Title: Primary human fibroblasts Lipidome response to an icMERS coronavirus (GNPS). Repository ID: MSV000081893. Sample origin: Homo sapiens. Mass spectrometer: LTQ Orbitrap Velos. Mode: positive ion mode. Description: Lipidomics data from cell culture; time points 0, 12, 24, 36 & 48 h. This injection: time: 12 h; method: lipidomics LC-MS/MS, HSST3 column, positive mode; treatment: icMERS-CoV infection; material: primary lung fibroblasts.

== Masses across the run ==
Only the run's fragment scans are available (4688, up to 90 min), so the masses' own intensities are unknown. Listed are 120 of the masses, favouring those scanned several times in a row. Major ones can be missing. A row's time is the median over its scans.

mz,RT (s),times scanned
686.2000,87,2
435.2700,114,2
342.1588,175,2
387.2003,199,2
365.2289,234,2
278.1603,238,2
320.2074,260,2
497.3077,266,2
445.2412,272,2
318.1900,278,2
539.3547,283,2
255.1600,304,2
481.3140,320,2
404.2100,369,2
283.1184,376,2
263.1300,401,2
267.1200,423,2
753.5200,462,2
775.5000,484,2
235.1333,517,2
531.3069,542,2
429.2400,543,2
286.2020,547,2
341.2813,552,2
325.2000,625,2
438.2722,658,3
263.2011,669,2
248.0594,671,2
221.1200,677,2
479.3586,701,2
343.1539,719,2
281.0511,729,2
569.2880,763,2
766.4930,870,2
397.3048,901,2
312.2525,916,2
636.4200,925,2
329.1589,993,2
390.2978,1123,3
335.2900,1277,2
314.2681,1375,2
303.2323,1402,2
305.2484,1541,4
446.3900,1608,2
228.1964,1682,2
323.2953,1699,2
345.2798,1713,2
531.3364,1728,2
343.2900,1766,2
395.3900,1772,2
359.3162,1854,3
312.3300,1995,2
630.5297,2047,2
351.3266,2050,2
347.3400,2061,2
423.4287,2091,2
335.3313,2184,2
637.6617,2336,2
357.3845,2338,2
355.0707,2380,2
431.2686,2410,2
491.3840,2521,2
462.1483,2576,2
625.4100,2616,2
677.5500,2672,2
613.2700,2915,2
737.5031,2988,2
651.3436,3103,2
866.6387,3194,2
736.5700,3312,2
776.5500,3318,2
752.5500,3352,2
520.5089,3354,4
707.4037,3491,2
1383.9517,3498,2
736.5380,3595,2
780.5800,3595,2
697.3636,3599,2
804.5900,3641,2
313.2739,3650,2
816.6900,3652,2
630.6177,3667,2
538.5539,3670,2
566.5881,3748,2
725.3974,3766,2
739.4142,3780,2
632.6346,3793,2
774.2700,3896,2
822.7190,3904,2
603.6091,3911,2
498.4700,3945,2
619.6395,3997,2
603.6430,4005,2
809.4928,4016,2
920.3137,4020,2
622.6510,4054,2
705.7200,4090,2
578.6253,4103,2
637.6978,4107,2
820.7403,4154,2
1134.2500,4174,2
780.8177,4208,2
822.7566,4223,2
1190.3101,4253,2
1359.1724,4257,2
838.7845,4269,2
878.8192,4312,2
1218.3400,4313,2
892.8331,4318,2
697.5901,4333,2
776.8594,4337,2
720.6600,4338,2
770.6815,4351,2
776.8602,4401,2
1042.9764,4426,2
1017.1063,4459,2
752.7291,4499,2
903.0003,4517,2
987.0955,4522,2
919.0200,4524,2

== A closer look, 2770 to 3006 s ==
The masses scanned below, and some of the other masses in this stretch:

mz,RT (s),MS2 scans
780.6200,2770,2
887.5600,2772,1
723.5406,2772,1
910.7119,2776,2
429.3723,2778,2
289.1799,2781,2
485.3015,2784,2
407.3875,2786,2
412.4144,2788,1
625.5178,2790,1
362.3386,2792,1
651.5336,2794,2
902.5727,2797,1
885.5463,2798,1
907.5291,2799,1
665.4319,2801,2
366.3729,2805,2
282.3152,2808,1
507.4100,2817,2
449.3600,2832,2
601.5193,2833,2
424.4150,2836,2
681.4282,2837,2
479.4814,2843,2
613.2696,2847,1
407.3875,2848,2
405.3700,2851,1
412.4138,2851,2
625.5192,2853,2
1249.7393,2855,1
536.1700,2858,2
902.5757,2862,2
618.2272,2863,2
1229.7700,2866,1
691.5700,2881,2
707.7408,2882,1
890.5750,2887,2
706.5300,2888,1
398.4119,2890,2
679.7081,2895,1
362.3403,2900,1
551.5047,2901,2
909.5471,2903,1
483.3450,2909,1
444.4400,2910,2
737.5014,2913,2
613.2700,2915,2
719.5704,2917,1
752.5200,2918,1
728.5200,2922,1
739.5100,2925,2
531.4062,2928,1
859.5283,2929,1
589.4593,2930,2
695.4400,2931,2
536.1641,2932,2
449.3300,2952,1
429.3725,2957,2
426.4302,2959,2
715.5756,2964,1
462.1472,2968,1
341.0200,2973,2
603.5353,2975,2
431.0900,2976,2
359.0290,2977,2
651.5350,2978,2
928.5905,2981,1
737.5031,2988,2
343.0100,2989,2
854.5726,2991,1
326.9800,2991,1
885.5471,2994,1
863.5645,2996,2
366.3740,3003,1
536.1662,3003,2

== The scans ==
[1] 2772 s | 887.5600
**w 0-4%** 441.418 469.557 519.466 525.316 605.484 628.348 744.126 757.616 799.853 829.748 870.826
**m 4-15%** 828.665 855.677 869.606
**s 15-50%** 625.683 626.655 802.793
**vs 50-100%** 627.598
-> A weak lead: PI 38:5, C47H81O13P, [M+H]+. What was isolated is the M+2 isotope of that ion.

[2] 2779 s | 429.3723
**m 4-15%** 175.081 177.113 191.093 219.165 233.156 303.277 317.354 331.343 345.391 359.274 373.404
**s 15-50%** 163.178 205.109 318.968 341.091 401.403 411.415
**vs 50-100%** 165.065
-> Ion formula probably C29H49O2+. A better scan would help confirm this. Much of the strong signal is not assigned to this ion.

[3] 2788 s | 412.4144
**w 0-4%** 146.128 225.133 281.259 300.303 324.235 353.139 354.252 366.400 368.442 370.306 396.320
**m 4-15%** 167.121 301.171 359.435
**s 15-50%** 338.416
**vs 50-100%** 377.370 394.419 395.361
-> Ion formula probably C26H54NO2+. Much of the strong signal is not assigned to this ion.

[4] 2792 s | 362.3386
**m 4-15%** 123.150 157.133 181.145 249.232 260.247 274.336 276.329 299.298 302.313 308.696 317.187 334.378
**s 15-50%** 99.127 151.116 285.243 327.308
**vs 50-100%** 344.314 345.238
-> Ion formula probably C24H44NO+. A better scan would help confirm this.

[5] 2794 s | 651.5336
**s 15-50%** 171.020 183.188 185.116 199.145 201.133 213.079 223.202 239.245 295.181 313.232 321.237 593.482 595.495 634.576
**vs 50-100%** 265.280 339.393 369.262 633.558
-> Ion formula probably C43H71O4+. A better scan would help confirm this. Much of the strong signal is not assigned to this ion.

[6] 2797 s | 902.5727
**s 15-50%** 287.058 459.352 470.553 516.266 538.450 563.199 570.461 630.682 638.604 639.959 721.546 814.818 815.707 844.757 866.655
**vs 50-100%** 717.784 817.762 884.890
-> Ion formula probably C47H85NO13P+. A better scan would help confirm this.

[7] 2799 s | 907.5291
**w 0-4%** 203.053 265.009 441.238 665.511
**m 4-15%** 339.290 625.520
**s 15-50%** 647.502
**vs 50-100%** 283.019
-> Ion C47H81NaO13P+, likely [M+Na]+ of C47H81O13P; structure open. Likely class: Glycerophospholipids. A better scan would help confirm this.

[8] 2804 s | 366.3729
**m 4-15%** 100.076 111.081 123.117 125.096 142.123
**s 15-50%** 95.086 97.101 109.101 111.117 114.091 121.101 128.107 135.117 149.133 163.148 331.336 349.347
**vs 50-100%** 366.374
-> Ion C24H48NO+, likely [M+H]+ of C24H47NO; structure open. Likely class: Fatty Acyls.
Peaks: 95.086 C7H11+; 97.101 C7H13+; 100.076 C5H10NO+; 109.101 C8H13+; 111.081 C7H11O+; 111.117 C8H15+; 114.091 C6H12NO+; 121.101 C9H13+; 123.117 C9H15+; 125.096 C8H13O+; 128.107 C7H14NO+; 135.117 C10H15+; 142.123 C8H16NO+; 149.133 C11H17+; 163.148 C12H19+; 331.336 C24H43+ (H2O + NH3 lost); 349.347 C24H45O+ (NH3 lost); 366.374 C24H48NO+ precursor

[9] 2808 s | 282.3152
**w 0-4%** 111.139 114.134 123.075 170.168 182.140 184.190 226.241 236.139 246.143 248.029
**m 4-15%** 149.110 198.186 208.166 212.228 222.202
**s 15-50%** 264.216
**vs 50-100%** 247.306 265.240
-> Ion formula probably C19H40N+. A better scan would help confirm this. Much of the strong signal is not assigned to this ion.

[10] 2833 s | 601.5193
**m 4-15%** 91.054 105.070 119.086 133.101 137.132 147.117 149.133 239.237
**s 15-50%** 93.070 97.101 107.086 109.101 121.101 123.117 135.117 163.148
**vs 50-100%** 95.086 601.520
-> Ion C39H69O4+, likely [M+H-H2O]+ of C39H70O5; structure open. Likely class: Glycerolipids.
Peaks: 91.054 C7H7+; 93.070 C7H9+; 95.086 C7H11+; 97.101 C7H13+; 105.070 C8H9+; 107.086 C8H11+; 109.101 C8H13+; 119.086 C9H11+; 121.101 C9H13+; 123.117 C9H15+; 133.101 C10H13+; 135.117 C10H15+; 137.132 C10H17+; 147.117 C11H15+; 149.133 C11H17+; 163.148 C12H19+; 239.237 C16H31O+; 601.520 C39H69O4+ precursor

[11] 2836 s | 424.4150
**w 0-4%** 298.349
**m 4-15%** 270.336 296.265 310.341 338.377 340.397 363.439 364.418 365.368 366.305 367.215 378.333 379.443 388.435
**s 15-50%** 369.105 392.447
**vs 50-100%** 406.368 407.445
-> Ion formula C27H54NO2+; adduct and structure open. A better scan would help confirm this. Much of the strong signal is not assigned to this ion.

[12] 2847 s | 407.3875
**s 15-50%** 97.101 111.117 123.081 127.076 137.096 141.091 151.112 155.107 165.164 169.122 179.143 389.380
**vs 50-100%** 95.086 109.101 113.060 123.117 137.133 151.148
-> Ion C27H51O2+, likely [M+H]+ of C27H50O2; structure open.
Peaks: 95.086 C7H11+; 97.101 C7H13+; 109.101 C8H13+; 111.117 C8H15+; 113.060 C6H9O2+; 123.081 C8H11O+; 123.117 C9H15+; 127.076 C7H11O2+; 137.096 C9H13O+; 137.133 C10H17+; 141.091 C8H13O2+; 151.112 C10H15O+; 151.148 C11H19+; 155.107 C9H15O2+; 165.164 C12H21+; 169.122 C10H17O2+; 179.143 C12H19O+; 389.380 C27H49O+ (H2O lost)
Ranked candidates for C27H50O2 [M+H]+: CCCCCCCCCCCCCCCCCCCCCCC1=CC(C)OC1=O (in silico) (7%); other (93%)

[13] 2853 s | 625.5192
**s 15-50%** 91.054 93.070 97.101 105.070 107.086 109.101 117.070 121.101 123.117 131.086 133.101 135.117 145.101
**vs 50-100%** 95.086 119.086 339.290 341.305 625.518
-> Ion formula probably C41H69O4+. Likely class: Glycerolipids.
Peaks: 91.054 C7H7+; 93.070 C7H9+; 95.086 C7H11+; 97.101 C7H13+; 105.070 C8H9+; 107.086 C8H11+; 109.101 C8H13+; 117.070 C9H9+; 119.086 C9H11+; 121.101 C9H13+; 123.117 C9H15+; 131.086 C10H11+; 133.101 C10H13+; 135.117 C10H15+; 145.101 C11H13+; 339.290 C21H39O3+; 341.305 C21H41O3+; 625.518 C41H69O4+ precursor

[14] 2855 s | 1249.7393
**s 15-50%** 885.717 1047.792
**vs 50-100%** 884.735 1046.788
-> Tentatively CCCCCCCCCCCCCC=CC(O)C(COC1OC(CO)C(OC2OC(CO)C(OC3OC(CO)C(O)C(O)C3NC(C)=O)C(OC3OC(CO)C(O)C(O)C3O)C2O)C(O)C1O)NC(=O)CCCCCCCCCCCCCCC or a related isomer (C60H110N2O23, [M+Na]+). Likely class: Sphingolipids. A better scan would help confirm this.

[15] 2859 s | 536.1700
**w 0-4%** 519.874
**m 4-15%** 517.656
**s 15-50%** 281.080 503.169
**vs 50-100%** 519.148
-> Likely siloxane background ion. A better scan would help confirm this.

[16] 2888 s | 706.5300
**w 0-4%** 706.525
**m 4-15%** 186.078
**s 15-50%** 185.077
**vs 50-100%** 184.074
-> Ion C38H77NO8P+, likely [M+H]+ of C38H76NO8P; structure open. Likely class: Glycerophospholipids.
Peaks: 184.074 C5H15NO4P+

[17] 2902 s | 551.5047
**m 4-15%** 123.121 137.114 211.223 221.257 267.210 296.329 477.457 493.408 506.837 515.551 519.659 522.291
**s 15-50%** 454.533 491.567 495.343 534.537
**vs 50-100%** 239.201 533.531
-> Ion formula C35H67O4+; adduct and structure open. A better scan would help confirm this.

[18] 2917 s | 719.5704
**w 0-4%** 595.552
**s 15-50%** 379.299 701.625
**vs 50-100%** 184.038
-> Ion formula probably C39H80N2O7P+. A better scan would help confirm this.
Peaks: 184.038 C4H11NO5P+

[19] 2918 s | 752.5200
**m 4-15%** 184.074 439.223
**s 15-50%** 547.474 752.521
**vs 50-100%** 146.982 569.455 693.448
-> Ion C40H76NNaO8P+, likely [M+Na]+ of C40H76NO8P; structure open. Likely class: Glycerophospholipids.
Peaks: 146.982 C2H5NaO4P+; 439.223 C21H37NaO6P+; 693.448 C37H67NaO8P+ (C3H9N lost); 752.521 C40H76NNaO8P+ precursor

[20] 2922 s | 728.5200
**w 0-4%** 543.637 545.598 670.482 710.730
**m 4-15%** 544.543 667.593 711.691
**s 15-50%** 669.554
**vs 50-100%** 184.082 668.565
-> Ion formula probably C40H75NO8P+. A better scan would help confirm this.

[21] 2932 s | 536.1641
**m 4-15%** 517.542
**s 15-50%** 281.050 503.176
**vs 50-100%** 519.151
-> Likely siloxane background ion. A better scan would help confirm this.

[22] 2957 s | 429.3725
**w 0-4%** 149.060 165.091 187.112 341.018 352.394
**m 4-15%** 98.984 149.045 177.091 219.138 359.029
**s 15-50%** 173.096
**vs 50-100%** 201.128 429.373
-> Ion formula probably C29H49O2+.
Peaks: 173.096 C12H13O+; 177.091 C11H13O2+; 201.128 C14H17O+; 219.138 C14H19O2+; 429.373 C29H49O2+ precursor
Ranked candidates for C29H48O2 [M+H]+: Cc1c(C)c2c(c(C)c1O)C=CC(C)(CCCC(C)CCCC(C)CCCC(C)C)O2 (10%); other (90%)

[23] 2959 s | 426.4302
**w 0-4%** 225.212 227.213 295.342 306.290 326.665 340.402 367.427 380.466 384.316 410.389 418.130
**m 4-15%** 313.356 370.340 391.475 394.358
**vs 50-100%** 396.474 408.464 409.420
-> Ion formula probably C27H56NO2+. A better scan would help confirm this. Much of the strong signal is not assigned to this ion.

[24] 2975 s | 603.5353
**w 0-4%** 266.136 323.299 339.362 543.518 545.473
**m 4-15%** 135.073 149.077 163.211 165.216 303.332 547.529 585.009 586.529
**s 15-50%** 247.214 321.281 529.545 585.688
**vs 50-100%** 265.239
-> Ion formula probably C39H71O4+. A better scan would help confirm this.

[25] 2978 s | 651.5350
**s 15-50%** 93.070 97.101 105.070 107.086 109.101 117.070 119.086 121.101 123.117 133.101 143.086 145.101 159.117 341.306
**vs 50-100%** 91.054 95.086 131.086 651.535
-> Ion C43H71O4+, likely [M+H-H2O]+ of C43H72O5; structure open. Likely class: Glycerolipids.
Peaks: 91.054 C7H7+; 93.070 C7H9+; 95.086 C7H11+; 97.101 C7H13+; 105.070 C8H9+; 107.086 C8H11+; 109.101 C8H13+; 117.070 C9H9+; 119.086 C9H11+; 121.101 C9H13+; 123.117 C9H15+; 131.086 C10H11+; 133.101 C10H13+; 143.086 C11H11+; 145.101 C11H13+; 159.117 C12H15+; 341.306 C21H41O3+; 651.535 C43H71O4+ precursor

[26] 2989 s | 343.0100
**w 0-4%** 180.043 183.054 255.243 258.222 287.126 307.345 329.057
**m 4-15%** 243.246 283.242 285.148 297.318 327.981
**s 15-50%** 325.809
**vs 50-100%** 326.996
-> Likely inorganic or metal-containing ion. A better scan would help confirm this.

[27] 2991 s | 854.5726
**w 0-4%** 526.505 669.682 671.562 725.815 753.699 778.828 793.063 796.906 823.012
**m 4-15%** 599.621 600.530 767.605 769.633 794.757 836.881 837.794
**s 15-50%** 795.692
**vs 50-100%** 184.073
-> [M+H]+ of PC 42:10, C50H80NO8P (rule-based lipid annotation).
Peaks: 184.073 C5H15NO4P+

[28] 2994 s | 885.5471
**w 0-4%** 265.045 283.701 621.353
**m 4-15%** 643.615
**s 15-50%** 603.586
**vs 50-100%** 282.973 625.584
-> Ion formula probably C45H83NaO13P+. A better scan would help confirm this.

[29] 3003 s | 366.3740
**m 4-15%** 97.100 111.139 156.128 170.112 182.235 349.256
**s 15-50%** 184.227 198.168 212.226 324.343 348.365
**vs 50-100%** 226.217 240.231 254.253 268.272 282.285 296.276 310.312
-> Precursor loses H2O to 348.365, C4H8 to 310.312. Fragments with one fitting formula: 97.100 C7H13+.

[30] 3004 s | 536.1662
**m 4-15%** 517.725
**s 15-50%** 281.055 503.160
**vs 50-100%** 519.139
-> Likely siloxane background ion. A better scan would help confirm this.

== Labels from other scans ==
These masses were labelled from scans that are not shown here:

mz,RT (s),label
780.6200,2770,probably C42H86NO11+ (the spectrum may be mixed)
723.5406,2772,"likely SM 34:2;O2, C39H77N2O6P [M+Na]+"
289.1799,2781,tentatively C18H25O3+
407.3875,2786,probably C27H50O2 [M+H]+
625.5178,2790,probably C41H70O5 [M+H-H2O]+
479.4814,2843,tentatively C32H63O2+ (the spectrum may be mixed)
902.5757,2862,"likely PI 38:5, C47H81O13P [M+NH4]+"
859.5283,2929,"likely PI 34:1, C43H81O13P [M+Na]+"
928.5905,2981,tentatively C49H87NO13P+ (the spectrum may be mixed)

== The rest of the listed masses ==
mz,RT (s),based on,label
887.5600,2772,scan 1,perhaps an isotope peak of C47H82O13P+
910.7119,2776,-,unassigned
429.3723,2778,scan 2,tentatively C29H49O2+ (the spectrum may be mixed)
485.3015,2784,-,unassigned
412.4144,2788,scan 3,tentatively C26H54NO2+ (the spectrum may be mixed)
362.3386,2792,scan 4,tentatively C24H44NO+
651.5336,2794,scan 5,tentatively C43H71O4+ (the spectrum may be mixed)
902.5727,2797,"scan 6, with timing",probably [M+NH4]+ of the molecule that gives 907.5291 (C47H81O13P)
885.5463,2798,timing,probably [M+H]+ of the molecule that gives 907.5291 (C47H81O13P)
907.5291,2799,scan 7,probably C47H81O13P [M+Na]+
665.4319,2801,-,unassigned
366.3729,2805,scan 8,probably C24H47NO [M+H]+
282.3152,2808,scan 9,tentatively C19H40N+ (the spectrum may be mixed)
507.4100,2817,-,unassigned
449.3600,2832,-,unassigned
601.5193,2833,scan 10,probably C39H70O5 [M+H-H2O]+
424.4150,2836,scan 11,probably C27H54NO2+ (the spectrum may be mixed)
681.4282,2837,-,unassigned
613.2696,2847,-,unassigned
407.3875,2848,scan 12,probably C27H50O2 [M+H]+
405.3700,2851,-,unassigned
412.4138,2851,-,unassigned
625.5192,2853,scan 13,tentatively C41H69O4+
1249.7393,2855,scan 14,"tentatively CCCCCCCCCCCCCC=CC(O)C(COC1OC(CO)C(OC2OC(CO)C(OC3OC(CO)C(O)C(O)C3NC(C)=O)C(OC3OC(CO)C(O)C(O)C3O)C2O)C(O)C1O)NC(=O)CCCCCCCCCCCCCCC or an isomer, C60H110N2O23 [M+Na]+"
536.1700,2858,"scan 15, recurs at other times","probably a siloxane background ion (perhaps background, or a peak's tail)"
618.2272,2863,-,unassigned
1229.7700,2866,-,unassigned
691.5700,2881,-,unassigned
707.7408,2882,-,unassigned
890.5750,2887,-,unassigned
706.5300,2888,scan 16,probably C38H76NO8P [M+H]+
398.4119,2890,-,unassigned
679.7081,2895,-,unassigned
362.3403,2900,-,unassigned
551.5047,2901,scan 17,probably C35H67O4+
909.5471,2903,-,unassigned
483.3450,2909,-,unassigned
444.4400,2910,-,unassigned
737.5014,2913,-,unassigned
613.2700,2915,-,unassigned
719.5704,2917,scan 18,tentatively C39H80N2O7P+
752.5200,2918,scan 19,probably C40H76NO8P [M+Na]+
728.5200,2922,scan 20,tentatively C40H75NO8P+
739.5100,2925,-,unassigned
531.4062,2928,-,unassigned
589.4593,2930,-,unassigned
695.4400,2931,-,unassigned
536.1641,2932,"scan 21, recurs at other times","probably a siloxane background ion (perhaps background, or a peak's tail)"
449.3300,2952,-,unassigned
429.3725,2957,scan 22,tentatively C29H49O2+
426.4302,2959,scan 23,tentatively C27H56NO2+ (the spectrum may be mixed)
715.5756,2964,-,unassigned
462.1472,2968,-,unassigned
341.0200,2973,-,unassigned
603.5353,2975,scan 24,tentatively C39H71O4+
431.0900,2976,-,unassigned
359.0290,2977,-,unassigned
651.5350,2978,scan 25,probably C43H72O5 [M+H-H2O]+
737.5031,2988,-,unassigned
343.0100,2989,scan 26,probably an inorganic or metal-containing ion
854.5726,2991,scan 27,"PC 42:10, C50H80NO8P [M+H]+"
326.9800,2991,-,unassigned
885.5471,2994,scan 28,tentatively C45H83NaO13P+
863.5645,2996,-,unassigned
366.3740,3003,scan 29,unassigned
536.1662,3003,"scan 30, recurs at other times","probably a siloxane background ion (perhaps background, or a peak's tail)"

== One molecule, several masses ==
- At 2799 s, 3 masses probably come from one molecule, C47H81O13P: 907.5291 [M+Na]+, 885.5463 [M+H]+ and 902.5727 [M+NH4]+.